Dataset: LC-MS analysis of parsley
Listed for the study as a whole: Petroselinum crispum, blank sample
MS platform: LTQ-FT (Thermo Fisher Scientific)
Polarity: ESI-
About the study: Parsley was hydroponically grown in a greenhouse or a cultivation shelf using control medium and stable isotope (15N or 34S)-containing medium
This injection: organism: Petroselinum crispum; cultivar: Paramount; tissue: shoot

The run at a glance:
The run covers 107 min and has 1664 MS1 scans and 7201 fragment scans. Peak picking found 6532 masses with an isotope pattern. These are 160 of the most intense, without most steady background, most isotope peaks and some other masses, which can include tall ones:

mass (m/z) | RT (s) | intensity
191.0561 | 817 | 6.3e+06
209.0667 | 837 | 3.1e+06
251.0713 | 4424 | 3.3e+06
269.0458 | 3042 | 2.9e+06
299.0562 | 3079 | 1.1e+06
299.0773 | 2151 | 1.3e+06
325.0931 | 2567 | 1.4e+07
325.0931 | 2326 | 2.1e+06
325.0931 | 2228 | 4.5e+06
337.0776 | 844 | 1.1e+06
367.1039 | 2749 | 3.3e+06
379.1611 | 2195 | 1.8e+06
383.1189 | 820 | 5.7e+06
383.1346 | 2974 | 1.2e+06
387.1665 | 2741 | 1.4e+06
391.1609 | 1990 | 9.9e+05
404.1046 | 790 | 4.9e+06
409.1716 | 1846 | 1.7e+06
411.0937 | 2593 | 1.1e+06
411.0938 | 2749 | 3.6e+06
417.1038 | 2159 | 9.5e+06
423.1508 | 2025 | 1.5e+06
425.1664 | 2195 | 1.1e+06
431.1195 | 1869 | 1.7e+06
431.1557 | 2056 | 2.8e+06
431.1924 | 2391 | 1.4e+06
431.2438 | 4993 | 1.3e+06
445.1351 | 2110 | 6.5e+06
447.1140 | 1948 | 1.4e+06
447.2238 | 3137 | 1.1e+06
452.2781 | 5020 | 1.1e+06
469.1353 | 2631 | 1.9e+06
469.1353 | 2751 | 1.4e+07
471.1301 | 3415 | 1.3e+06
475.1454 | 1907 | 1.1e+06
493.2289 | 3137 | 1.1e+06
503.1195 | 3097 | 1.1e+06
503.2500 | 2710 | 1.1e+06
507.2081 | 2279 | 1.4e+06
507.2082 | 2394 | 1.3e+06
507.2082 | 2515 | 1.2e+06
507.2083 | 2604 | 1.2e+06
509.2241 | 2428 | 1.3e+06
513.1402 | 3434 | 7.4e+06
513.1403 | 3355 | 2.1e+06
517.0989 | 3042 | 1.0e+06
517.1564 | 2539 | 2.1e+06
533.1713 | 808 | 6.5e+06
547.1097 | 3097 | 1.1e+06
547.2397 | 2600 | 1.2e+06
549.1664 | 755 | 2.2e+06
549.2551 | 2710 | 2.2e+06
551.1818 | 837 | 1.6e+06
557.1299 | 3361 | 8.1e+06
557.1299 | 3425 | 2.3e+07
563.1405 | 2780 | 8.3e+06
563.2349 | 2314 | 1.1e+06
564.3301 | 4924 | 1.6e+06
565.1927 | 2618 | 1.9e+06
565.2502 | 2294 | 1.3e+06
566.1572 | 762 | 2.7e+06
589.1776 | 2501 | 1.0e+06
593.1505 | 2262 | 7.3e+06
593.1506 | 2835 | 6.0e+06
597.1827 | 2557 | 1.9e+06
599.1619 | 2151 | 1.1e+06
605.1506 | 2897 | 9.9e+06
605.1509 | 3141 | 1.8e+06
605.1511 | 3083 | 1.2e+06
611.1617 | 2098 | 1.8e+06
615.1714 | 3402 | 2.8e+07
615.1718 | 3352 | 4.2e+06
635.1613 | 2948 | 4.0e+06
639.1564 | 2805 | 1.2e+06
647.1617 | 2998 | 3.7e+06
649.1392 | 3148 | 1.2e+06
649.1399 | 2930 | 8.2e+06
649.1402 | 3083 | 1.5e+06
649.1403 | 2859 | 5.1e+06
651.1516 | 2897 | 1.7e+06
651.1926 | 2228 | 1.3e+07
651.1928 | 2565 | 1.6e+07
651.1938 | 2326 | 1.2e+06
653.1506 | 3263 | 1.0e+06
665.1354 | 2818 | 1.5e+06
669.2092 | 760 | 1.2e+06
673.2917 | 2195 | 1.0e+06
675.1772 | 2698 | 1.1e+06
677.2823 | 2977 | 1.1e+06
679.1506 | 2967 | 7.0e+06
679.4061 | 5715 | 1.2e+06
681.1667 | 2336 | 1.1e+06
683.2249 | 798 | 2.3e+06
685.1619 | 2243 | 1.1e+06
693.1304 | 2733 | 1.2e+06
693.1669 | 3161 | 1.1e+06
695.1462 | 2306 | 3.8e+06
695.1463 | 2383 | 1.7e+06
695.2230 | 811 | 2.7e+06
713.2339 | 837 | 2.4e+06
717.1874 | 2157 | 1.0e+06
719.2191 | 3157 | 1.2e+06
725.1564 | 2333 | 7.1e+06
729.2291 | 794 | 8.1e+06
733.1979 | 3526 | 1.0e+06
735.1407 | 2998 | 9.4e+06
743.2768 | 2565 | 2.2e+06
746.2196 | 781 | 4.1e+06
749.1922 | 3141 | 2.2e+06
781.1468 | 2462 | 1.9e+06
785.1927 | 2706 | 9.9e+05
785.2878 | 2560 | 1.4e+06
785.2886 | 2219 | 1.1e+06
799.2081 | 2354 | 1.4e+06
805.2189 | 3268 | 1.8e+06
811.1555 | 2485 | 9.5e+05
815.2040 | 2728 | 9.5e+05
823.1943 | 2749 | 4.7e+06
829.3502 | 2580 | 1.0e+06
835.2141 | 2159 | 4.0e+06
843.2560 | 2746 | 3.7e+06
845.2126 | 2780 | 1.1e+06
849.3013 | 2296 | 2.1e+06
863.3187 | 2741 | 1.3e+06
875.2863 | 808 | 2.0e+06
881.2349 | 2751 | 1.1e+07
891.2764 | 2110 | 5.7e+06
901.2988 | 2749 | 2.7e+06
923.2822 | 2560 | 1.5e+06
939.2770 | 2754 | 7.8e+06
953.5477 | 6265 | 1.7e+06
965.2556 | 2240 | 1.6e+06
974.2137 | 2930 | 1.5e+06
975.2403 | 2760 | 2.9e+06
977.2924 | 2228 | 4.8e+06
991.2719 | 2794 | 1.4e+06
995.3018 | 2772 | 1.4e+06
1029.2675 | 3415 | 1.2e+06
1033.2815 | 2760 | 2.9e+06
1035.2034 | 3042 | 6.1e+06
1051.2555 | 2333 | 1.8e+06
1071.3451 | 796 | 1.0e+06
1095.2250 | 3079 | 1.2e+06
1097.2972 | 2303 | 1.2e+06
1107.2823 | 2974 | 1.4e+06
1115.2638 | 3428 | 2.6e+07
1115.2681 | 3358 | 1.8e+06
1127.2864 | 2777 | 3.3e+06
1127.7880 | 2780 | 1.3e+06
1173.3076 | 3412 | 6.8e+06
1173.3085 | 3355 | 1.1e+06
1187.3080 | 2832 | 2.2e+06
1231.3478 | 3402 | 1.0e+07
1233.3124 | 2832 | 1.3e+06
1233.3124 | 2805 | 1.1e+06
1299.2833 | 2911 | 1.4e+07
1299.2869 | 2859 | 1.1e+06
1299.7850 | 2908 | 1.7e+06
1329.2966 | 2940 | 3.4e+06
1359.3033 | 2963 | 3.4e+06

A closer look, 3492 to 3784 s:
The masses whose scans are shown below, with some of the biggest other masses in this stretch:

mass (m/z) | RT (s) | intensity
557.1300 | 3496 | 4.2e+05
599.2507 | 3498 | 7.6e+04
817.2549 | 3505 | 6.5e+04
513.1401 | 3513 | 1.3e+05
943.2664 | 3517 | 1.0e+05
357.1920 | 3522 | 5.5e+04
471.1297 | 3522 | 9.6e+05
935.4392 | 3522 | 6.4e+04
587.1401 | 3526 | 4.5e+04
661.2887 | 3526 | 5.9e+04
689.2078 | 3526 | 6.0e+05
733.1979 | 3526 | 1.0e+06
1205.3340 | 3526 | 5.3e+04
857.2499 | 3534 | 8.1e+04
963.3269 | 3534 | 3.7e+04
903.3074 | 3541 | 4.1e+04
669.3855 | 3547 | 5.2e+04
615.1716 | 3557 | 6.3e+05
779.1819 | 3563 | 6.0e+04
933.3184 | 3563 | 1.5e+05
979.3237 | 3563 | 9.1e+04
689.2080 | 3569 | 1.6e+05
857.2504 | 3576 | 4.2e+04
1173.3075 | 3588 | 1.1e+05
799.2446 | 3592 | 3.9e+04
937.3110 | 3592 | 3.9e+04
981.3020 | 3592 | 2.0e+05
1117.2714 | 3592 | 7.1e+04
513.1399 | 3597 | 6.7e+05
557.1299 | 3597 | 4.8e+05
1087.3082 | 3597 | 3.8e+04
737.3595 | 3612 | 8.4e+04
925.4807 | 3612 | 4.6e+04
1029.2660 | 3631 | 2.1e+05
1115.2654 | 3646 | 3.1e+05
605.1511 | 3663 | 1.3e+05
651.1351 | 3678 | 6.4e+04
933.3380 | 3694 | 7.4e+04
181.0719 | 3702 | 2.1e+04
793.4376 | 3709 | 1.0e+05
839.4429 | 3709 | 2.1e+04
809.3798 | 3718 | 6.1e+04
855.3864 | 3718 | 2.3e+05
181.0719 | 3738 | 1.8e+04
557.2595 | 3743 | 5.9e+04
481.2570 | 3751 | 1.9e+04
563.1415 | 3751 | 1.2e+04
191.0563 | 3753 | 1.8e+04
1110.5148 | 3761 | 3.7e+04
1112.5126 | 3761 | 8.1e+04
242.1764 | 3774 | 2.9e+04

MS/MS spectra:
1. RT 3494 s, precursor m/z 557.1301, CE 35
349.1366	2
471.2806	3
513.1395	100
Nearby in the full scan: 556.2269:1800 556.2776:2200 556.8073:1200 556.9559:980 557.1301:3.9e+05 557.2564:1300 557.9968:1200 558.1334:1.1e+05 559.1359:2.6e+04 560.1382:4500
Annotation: Ion formula probably C27H25O13-.
Assigned peaks:
- m/z 513.1395 C26H25O11- (CO2 lost)

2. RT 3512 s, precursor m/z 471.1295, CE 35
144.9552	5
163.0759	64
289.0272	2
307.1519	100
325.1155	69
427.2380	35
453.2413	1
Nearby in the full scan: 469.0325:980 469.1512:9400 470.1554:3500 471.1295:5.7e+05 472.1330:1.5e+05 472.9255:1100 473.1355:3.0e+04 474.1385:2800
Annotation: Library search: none. Ranked ion formulas (unconfirmed): C16H29N2O10P2-, score 0.63. If right, neutral C16H30N2O10P2, [M-H]-. If C16H29N2O10P2-: fragments: 307.1519 C12H23N2O7-, 163.0759 C10H11O2-.

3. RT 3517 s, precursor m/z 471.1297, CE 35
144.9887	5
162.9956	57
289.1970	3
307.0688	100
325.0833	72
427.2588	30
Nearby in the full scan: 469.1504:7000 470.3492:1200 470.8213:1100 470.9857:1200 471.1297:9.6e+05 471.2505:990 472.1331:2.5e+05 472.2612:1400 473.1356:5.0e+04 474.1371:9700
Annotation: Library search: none. Ranked ion formulas (unconfirmed): C16H29N2O10P2-, score 0.77. If right, neutral C16H30N2O10P2, [M-H]-. If C16H29N2O10P2-: fragment formulas: 307.0688 C10H16N2O7P-, 144.9887 C3HN2O5-.

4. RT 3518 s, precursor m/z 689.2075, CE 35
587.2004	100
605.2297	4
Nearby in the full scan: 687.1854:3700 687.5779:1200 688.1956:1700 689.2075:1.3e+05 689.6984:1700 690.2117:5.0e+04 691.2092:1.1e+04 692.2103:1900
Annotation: Ion formula probably C33H37O16-. A better scan would help confirm this.

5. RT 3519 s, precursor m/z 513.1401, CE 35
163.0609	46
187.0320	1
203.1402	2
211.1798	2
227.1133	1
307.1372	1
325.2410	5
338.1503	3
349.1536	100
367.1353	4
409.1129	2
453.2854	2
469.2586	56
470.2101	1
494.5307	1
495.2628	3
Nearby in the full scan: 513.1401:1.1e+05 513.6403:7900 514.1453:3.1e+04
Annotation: The ion is C26H25O11-. A better scan would help confirm this. Some main peaks are unassigned, so the spectrum may be mixed.

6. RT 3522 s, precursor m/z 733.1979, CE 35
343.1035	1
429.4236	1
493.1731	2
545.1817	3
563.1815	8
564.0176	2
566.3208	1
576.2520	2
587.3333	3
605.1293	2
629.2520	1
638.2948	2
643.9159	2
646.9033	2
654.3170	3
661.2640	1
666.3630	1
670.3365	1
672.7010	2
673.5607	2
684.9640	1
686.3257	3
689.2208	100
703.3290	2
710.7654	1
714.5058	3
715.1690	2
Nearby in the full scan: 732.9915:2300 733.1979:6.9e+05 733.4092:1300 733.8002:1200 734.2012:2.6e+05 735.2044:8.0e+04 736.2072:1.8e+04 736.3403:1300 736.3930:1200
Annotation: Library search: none. Ranked ion formulas (unconfirmed): C26H43N2O18P2-, score 0.10.

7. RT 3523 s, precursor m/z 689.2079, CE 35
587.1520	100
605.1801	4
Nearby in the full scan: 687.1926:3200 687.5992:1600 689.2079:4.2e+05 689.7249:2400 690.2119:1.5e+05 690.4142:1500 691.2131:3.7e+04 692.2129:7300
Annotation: Ion formula probably C33H37O16-. A better scan would help confirm this.

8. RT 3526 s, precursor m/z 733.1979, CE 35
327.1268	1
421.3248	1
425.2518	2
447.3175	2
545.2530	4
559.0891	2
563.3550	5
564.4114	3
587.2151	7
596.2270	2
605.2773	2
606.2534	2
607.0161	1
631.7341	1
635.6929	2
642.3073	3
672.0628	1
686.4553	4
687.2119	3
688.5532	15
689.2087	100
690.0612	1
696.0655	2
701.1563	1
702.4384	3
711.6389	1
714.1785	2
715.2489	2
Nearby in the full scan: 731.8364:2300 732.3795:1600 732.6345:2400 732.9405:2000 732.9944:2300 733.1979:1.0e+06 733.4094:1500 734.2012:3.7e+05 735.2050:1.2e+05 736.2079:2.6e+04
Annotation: Ion formula probably C34H37O18-.
Assigned peaks:
- m/z 689.2087 C33H37O16- (CO2 lost)
- m/z 587.2151 C30H35O12- (C4H2O6 lost)

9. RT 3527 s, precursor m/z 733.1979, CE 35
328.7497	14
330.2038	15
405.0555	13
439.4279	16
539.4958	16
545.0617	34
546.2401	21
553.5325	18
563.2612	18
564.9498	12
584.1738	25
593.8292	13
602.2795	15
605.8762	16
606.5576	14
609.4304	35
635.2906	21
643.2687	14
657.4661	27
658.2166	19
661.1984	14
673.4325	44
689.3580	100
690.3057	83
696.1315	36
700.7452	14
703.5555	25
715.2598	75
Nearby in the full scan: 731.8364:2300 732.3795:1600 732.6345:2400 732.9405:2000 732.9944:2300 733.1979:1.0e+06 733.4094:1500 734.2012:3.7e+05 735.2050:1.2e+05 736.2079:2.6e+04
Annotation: Ion formula probably C34H37O18-. Some main peaks are unassigned, so the spectrum may be mixed.

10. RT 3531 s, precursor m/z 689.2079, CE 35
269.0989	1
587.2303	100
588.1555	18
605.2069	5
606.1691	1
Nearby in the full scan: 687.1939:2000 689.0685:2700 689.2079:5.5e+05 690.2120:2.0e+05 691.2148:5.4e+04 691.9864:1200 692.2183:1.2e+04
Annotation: Comes out with scan 8, whose fragments include this mass, so it may be a piece formed before the scan. Without that clue: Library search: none. Ranked ion formulas (unconfirmed): C44H31F2N2O2S-, score 0.27.

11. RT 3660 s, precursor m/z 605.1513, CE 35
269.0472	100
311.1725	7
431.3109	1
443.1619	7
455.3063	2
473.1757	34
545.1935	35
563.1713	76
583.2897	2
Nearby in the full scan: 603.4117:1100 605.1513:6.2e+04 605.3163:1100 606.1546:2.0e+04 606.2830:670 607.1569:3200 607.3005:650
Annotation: Ion formula probably C28H29O15-. A better scan would help confirm this. Some main peaks are unassigned, so the spectrum may be mixed.

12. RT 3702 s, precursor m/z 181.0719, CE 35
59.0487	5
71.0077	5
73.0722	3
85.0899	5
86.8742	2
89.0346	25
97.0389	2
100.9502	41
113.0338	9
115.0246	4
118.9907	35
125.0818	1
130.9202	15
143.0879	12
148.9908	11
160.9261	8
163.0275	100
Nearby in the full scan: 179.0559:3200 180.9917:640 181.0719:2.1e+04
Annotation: Ion formula probably C6H13O6-. A better scan would help confirm this. Some main peaks are unassigned, so the spectrum may be mixed.

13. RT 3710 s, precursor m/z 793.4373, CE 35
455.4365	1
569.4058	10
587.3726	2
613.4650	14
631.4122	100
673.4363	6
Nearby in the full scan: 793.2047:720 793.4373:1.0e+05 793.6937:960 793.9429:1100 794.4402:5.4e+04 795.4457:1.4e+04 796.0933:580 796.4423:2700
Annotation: The ion is C42H65O14-. A better scan would help confirm this.

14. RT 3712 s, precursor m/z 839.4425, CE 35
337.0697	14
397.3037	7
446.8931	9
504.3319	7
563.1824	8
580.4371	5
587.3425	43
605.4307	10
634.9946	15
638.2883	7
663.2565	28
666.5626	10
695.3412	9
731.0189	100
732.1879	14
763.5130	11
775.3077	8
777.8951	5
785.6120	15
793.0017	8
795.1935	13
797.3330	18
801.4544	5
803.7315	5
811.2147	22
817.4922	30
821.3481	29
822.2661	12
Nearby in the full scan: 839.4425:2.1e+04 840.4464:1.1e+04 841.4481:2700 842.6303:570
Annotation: Ion formula probably C43H67O16-. A better scan would help confirm this. Some main peaks are unassigned, so the spectrum may be mixed.

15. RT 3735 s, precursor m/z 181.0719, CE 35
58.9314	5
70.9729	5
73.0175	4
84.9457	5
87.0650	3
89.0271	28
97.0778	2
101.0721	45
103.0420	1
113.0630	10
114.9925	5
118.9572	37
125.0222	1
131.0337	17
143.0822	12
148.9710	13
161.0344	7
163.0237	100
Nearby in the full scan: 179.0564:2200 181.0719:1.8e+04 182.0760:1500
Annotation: Ion formula probably C6H13O6-. A better scan would help confirm this. Some main peaks are unassigned, so the spectrum may be mixed.

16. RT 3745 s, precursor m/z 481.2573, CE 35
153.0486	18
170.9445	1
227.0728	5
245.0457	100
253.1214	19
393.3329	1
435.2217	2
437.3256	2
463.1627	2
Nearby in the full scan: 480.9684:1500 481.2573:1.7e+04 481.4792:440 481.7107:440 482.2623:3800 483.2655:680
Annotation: Ion formula probably C22H42O9P-.

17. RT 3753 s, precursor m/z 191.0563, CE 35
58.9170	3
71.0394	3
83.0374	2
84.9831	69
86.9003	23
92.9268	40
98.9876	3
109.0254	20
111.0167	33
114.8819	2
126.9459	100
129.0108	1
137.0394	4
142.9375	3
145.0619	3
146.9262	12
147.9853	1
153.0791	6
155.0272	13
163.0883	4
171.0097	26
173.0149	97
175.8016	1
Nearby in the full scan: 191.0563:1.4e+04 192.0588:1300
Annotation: Ion formula probably C7H11O6-. A better scan would help confirm this. Some main peaks are unassigned, so the spectrum may be mixed.

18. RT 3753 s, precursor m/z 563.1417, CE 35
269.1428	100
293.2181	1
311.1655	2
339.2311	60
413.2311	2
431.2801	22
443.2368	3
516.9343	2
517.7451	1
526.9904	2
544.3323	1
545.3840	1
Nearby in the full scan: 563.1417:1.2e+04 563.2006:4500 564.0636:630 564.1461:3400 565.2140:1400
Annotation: Ion formula probably C26H27O14-. A better scan would help confirm this. Some main peaks are unassigned, so the spectrum may be mixed.

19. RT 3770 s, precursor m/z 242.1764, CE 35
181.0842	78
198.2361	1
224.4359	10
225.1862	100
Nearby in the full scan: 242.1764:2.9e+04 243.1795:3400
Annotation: The ion is C13H24NO3-. A better scan would help confirm this. Some main peaks are unassigned, so the spectrum may be mixed.

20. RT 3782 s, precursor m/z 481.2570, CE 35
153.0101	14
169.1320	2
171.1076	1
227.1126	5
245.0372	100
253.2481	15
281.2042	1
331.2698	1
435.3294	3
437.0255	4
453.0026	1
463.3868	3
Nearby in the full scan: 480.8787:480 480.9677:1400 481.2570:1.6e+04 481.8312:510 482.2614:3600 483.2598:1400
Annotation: Tentatively the lipid LPG 16:1 (C22H43O9P, [M-H]-).
Assigned peaks:
- m/z 245.0372 C13H10O3P-

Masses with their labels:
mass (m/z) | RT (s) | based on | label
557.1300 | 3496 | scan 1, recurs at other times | tentatively C27H25O13- (perhaps background, or a peak's tail)
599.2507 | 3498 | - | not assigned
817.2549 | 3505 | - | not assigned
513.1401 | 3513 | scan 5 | probably C26H25O11- (the spectrum may be mixed)
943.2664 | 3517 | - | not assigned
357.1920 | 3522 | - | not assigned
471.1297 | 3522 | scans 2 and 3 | not assigned
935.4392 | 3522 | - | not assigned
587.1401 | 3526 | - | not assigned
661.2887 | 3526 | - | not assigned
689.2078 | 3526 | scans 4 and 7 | tentatively C33H37O16-
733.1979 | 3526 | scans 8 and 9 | tentatively C34H37O18-
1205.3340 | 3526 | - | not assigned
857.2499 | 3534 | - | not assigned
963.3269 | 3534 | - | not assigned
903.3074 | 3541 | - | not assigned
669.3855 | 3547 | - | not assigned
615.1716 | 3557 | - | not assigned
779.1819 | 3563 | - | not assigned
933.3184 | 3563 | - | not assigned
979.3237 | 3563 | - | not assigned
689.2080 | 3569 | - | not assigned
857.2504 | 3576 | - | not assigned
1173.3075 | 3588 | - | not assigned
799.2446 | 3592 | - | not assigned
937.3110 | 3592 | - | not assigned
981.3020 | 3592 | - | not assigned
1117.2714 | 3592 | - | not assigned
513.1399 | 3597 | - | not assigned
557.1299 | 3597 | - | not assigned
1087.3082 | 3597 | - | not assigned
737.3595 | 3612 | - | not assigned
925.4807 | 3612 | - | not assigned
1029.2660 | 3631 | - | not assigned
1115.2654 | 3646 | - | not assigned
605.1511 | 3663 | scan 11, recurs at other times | tentatively C28H29O15- (the spectrum may be mixed) (perhaps background, or a peak's tail)
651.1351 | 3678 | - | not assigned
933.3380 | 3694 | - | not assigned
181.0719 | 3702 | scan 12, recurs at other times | tentatively C6H13O6- (the spectrum may be mixed) (perhaps background, or a peak's tail)
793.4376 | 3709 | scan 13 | probably C42H65O14-
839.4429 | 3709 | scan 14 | tentatively C43H67O16- (the spectrum may be mixed)
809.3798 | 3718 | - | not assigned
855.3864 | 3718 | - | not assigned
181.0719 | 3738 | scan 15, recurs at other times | tentatively C6H13O6- (the spectrum may be mixed) (perhaps background, or a peak's tail)
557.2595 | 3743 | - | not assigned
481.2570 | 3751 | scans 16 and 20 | tentatively LPG 16:1, C22H43O9P [M-H]-
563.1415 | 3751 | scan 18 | tentatively C26H27O14- (the spectrum may be mixed)
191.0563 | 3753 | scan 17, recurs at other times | tentatively C7H11O6- (the spectrum may be mixed) (perhaps background, or a peak's tail)
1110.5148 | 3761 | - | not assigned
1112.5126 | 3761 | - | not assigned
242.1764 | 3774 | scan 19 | probably C13H24NO3- (the spectrum may be mixed)